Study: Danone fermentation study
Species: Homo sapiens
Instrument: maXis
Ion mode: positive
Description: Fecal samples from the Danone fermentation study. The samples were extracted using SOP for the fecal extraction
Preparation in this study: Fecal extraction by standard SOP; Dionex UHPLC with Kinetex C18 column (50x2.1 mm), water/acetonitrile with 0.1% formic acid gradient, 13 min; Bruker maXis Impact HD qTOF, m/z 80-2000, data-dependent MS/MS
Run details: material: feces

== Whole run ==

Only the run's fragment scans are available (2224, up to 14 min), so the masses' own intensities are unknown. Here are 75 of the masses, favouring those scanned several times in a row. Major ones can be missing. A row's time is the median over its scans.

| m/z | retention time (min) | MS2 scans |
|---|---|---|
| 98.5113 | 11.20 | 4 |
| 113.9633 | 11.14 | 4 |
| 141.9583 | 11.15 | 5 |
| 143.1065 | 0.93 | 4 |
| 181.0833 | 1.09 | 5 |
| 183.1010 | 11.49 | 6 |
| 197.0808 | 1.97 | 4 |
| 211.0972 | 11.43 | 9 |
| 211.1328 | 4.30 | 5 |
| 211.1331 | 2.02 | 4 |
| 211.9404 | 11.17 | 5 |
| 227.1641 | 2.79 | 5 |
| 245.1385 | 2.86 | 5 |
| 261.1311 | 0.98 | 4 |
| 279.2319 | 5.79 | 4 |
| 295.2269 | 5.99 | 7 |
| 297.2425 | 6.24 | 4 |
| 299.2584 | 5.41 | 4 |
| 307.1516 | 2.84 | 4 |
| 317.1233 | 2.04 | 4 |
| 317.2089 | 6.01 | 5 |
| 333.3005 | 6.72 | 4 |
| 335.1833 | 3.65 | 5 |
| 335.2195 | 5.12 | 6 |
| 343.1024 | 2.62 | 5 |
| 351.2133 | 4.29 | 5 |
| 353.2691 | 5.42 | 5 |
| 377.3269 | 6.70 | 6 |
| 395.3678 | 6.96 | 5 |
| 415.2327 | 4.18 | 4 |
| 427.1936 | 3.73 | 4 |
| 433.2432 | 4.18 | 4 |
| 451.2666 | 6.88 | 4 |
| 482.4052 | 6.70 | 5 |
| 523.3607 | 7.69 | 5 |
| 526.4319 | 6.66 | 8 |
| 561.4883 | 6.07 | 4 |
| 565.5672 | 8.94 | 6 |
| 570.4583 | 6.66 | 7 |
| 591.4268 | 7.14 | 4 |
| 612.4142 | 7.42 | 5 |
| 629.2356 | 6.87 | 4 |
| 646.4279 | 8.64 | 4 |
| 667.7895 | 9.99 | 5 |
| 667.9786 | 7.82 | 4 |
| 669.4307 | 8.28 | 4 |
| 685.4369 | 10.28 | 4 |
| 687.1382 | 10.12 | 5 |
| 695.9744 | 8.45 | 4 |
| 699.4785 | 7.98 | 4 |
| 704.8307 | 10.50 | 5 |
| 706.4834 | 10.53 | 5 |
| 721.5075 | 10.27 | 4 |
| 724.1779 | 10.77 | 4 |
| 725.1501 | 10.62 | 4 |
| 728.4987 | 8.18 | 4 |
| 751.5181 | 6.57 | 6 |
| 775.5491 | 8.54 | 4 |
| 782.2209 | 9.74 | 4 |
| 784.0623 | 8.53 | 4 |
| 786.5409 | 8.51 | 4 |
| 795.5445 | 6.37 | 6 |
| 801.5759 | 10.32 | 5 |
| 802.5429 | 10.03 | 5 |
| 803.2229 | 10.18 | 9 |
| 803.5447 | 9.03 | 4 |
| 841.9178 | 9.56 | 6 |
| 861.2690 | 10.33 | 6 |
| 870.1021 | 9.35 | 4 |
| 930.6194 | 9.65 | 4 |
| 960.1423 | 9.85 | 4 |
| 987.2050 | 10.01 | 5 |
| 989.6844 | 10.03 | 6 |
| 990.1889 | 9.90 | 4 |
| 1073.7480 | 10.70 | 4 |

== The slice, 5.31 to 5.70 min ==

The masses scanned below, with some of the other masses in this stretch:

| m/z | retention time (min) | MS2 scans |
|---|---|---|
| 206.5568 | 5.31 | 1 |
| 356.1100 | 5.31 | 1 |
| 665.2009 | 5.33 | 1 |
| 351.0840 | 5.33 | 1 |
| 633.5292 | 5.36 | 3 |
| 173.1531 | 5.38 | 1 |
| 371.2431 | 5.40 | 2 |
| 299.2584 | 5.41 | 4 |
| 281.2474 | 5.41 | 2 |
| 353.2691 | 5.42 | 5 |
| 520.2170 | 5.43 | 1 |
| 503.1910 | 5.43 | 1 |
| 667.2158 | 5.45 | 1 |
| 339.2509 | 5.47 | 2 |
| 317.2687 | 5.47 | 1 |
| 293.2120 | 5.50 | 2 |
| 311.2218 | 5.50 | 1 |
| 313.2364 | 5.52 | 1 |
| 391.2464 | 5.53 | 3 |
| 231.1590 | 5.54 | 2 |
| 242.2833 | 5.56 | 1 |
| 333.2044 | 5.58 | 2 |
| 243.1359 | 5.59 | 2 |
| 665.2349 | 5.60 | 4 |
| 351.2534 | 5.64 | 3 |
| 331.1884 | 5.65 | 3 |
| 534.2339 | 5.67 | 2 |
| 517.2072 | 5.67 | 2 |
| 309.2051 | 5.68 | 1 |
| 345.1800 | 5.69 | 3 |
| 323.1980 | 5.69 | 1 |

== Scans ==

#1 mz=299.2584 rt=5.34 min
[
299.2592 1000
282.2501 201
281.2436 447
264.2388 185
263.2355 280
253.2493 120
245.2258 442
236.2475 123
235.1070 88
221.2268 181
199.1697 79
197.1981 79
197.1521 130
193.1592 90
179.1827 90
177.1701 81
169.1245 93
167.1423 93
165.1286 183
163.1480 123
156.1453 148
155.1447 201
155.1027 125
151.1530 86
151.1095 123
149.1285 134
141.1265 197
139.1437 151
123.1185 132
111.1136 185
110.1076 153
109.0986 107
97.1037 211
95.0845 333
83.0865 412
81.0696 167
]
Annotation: Precursor loses 2 H2O to 263.2355, 3 H2O to 245.2258. Fragments with one fitting formula: 95.0845 C7H11+, 81.0696 C6H9+.

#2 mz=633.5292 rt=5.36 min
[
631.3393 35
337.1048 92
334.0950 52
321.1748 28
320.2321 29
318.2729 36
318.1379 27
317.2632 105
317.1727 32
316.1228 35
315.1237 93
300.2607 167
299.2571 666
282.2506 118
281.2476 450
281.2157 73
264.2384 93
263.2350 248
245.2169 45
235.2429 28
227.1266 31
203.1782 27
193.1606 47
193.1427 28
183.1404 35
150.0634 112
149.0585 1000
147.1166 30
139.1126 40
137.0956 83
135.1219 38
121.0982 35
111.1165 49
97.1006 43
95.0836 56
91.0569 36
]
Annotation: Ion formula probably C36H73O8+. (p = 0.67).
Assigned peaks: 299.2571 C18H35O3+ | 281.2476 C18H33O2+ | 263.2350 C18H31O+ | 149.0585 C9H9O2+ | 137.0956 C9H13O+ | 111.1165 C8H15+ | 97.1006 C7H13+

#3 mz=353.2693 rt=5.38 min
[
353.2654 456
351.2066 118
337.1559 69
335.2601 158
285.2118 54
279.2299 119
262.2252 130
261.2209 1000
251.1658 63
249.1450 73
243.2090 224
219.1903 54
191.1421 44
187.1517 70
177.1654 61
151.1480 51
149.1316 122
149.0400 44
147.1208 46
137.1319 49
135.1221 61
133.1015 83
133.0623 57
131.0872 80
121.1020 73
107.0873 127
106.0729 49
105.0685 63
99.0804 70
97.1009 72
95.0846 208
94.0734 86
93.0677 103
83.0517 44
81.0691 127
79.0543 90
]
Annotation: Likely formula C21H36O4 ([M+H]+, ion C21H37O4+). (p = 0.76).
Assigned peaks: 353.2654 C21H37O4+ precursor | 279.2299 C18H31O2+ (C3H6O2 lost) | 261.2209 C18H29O+ (C3H8O3 lost) | 243.2090 C18H27+ | 191.1421 C13H19O+ | 151.1480 C11H19+ | 149.1316 C11H17+ | 137.1319 C10H17+ | 133.1015 C10H13+ | 105.0685 C8H9+ | 99.0804 C6H11O+ | 97.1009 C7H13+ | 95.0846 C7H11+ | 81.0691 C6H9+ | 79.0543 C6H7+

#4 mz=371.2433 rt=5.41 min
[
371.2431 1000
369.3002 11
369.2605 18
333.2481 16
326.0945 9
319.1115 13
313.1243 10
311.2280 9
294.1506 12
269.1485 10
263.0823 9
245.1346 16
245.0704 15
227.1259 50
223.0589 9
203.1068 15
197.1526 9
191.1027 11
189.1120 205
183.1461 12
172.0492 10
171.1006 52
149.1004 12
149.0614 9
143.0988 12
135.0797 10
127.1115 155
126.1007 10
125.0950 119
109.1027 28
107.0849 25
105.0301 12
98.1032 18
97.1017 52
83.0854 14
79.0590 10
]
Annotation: Ion formula probably C20H35O6+. This scan alone may not settle the call. (p = 0.78).
Assigned peaks: 371.2431 C20H35O6+ precursor | 227.1259 C12H19O4+ | 203.1068 C13H15O2+ | 197.1526 C12H21O2+ | 189.1120 C9H17O4+ | 171.1006 C9H15O3+ | 135.0797 C9H11O+ | 127.1115 C8H15O+ | 125.0950 C8H13O+ | 107.0849 C8H11+ | 97.1017 C7H13+ | 83.0854 C6H11+

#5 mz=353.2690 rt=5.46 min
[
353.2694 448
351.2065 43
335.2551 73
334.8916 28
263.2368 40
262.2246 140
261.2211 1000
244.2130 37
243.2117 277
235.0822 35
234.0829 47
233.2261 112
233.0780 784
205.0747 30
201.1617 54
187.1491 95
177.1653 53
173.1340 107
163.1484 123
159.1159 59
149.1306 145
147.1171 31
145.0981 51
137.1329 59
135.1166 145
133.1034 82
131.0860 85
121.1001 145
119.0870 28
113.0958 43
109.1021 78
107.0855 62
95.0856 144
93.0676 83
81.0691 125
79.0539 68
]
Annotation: Probably MG 18:3, C21H36O4, as [M+H]+. (p = 0.80).
Assigned peaks: 353.2694 C21H37O4+ precursor | 335.2551 C21H35O3+ (H2O lost) | 263.2368 C18H31O+ (C3H6O3 lost) | 261.2211 C18H29O+ (C3H8O3 lost) | 233.2261 C17H29+ | 163.1484 C12H19+ | 159.1159 C12H15+ | 137.1329 C10H17+ | 135.1166 C10H15+ | 131.0860 C10H11+ | 121.1001 C9H13+ | 113.0958 C7H13O+ | 107.0855 C8H11+ | 95.0856 C7H11+ | 81.0691 C6H9+ | 79.0539 C6H7+

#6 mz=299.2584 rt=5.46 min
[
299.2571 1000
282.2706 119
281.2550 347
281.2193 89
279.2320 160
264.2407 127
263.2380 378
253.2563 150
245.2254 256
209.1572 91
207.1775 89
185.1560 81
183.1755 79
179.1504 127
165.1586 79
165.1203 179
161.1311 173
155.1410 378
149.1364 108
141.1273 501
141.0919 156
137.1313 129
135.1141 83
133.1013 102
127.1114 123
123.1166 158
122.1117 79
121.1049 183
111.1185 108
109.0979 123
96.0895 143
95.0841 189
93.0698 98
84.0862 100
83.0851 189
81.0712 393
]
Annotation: Ion formula C18H35O3+; adduct and structure open.

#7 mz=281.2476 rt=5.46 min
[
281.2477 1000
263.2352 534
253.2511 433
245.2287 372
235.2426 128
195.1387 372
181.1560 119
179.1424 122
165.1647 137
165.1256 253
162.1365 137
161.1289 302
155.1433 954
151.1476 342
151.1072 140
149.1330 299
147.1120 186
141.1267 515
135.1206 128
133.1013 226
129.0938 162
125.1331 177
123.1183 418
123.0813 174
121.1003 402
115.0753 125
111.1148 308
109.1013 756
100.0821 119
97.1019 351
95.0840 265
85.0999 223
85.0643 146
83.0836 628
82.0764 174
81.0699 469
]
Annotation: Ion formula C18H33O2+; adduct and structure open.

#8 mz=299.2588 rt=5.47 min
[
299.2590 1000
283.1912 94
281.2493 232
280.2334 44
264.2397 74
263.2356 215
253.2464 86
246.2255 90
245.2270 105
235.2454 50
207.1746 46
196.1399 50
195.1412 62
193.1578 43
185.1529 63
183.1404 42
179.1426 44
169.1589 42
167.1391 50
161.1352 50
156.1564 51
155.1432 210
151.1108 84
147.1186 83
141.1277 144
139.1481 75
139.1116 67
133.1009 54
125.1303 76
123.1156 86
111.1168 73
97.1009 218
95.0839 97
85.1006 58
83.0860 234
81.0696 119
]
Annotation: Likely formula C18H34O3 ([M+H]+, ion C18H35O3+). (p = 0.72).
Assigned peaks: 299.2590 C18H35O3+ precursor | 263.2356 C18H31O+ (2 H2O lost) | 185.1529 C11H21O2+ | 169.1589 C11H21O+ | 155.1432 C10H19O+ | 151.1108 C10H15O+ | 141.1277 C9H17O+ | 139.1481 C10H19+ | 139.1116 C9H15O+ | 133.1009 C10H13+ | 123.1156 C9H15+ | 111.1168 C8H15+ | 97.1009 C7H13+ | 85.1006 C6H13+ | 83.0860 C6H11+ | 81.0696 C6H9+
Possible structures for C18H34O3 [M+H]+ (probability): FA 18:1+1O, CCCCCCCCC1OC1CCCCCCCC(=O)O 0.13 | 9-Oxooctadecanoic acid, CCCCCCCCCC(=O)CCCCCCCC(=O)O 0.04 | 10-Oxooctadecanoic acid, CCCCCCCCC(=O)CCCCCCCCC(=O)O 0.04 | not listed 0.79

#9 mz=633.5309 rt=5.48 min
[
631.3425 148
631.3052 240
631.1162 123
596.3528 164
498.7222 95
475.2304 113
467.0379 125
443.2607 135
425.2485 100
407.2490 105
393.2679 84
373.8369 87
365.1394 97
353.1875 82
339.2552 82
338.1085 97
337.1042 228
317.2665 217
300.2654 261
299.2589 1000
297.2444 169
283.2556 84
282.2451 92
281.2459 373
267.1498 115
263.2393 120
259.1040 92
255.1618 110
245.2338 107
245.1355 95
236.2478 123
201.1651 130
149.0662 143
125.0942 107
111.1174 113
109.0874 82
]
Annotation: Ion formula C36H73O8+; adduct and structure open. This scan alone may not settle the call.

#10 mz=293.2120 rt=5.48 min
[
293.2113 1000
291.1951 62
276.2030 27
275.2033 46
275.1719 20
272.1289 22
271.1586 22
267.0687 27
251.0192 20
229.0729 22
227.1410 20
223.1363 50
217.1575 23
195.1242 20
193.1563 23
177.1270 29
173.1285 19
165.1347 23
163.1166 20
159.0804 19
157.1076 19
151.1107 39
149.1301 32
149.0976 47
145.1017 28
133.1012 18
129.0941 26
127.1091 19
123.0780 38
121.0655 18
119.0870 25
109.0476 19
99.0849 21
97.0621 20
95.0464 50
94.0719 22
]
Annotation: Ion formula probably C18H29O3+.

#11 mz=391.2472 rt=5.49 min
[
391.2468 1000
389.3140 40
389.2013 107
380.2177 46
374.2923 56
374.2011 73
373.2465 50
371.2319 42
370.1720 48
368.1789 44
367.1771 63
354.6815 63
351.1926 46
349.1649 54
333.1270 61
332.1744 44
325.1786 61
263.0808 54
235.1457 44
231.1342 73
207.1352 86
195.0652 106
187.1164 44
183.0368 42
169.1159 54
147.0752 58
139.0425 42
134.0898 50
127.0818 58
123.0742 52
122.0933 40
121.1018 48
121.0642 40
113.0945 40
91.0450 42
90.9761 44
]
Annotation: Ion formula probably C21H36NaO5+. This scan alone may not settle the call.

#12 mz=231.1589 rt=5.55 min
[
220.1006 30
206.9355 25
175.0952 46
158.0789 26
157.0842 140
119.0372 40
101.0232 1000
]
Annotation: Tentatively Dibutyl succinate, CCCCOC(=O)CCC(=O)OCCCC (C12H22O4, [M+H]+). This scan alone may not settle the call. (p = 0.69).
Assigned peaks: 175.0952 C8H15O4+ (C4H8 lost) | 101.0232 C4H5O3+
Possible structures for C12H22O4 [M+H]+ (probability): Dibutyl succinate, CCCCOC(=O)CCC(=O)OCCCC 0.69 | Diisobutyl succinate, CC(C)COC(=O)CCC(=O)OCC(C)C 0.04 | not listed 0.27

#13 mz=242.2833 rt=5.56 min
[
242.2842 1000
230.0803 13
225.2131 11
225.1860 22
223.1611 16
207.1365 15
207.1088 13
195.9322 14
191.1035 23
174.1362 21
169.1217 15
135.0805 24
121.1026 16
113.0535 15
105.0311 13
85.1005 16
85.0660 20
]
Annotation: Ion formula probably C16H36N+. This scan alone may not settle the call.

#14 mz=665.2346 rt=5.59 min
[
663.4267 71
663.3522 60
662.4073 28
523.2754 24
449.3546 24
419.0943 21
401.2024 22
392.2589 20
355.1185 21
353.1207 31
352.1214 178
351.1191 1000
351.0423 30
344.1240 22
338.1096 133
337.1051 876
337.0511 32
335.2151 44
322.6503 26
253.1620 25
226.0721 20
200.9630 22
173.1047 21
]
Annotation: Tentative formulas, best first: C34H37N2O12+, score 0.10.

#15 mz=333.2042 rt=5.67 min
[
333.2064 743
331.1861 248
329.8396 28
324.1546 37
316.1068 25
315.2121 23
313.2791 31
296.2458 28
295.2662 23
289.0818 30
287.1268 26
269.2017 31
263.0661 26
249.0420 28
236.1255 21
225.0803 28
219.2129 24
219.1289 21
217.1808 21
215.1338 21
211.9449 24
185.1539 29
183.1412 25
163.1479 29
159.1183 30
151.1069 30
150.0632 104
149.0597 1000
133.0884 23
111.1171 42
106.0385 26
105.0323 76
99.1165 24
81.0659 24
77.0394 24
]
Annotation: Ion formula probably C20H29O4+. This scan alone may not settle the call. (p = 0.76).
Assigned peaks: 333.2064 C20H29O4+ precursor | 149.0597 C9H9O2+ | 111.1171 C8H15+ | 105.0323 C7H5O+

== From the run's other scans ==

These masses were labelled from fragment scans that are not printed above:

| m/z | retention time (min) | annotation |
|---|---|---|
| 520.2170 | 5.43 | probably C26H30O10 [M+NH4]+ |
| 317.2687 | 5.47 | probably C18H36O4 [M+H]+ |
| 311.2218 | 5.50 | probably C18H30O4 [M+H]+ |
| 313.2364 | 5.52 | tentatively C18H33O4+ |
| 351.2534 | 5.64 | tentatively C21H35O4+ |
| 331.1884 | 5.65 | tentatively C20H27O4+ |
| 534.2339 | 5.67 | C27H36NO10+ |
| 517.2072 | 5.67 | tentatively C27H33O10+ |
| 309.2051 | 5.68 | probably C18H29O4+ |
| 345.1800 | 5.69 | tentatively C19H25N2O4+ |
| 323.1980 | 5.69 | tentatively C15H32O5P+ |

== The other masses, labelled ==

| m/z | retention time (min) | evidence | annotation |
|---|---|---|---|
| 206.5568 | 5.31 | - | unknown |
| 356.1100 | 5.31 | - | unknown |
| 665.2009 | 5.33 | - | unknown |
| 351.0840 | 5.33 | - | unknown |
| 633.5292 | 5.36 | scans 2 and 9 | tentatively C36H73O8+ |
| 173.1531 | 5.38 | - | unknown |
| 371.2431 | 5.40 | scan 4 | tentatively C20H35O6+ |
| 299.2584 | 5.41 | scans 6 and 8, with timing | probably [M+H-H2O]+ of the molecule that gives 317.2687 (C18H36O4) |
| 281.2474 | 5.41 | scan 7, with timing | probably [M+H-2H2O]+ of the molecule that gives 317.2687 (C18H36O4) |
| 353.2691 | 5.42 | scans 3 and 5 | likely MG 18:3, C21H36O4 [M+H]+ |
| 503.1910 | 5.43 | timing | probably [M+H]+ of the molecule that gives 520.2170 (C26H30O10) |
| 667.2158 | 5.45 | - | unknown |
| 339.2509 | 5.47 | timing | probably [M+Na]+ of the molecule that gives 317.2687 (C18H36O4) |
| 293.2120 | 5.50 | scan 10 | tentatively C18H29O3+ |
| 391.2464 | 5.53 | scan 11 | tentatively C21H36NaO5+ |
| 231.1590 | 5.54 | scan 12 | tentatively Dibutyl succinate, C12H22O4 [M+H]+, usually a lab contaminant |
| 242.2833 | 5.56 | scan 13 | tentatively C16H36N+ |
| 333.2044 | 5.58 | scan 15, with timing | tentatively C20H29O4+, though it may just be [M+Na]+ of the molecule that gives 311.2218 (C18H30O4) |
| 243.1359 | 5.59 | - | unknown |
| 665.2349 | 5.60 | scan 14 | unknown |

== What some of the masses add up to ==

- At 5.43 min, 2 masses probably come from one molecule, C26H30O10: 520.2170 [M+NH4]+ and 503.1910 [M+H]+.
- At 5.47 min, 4 masses probably come from one molecule, C18H36O4: 317.2687 [M+H]+, 339.2509 [M+Na]+, 299.2584 [M+H-H2O]+ and 281.2474 [M+H-2H2O]+.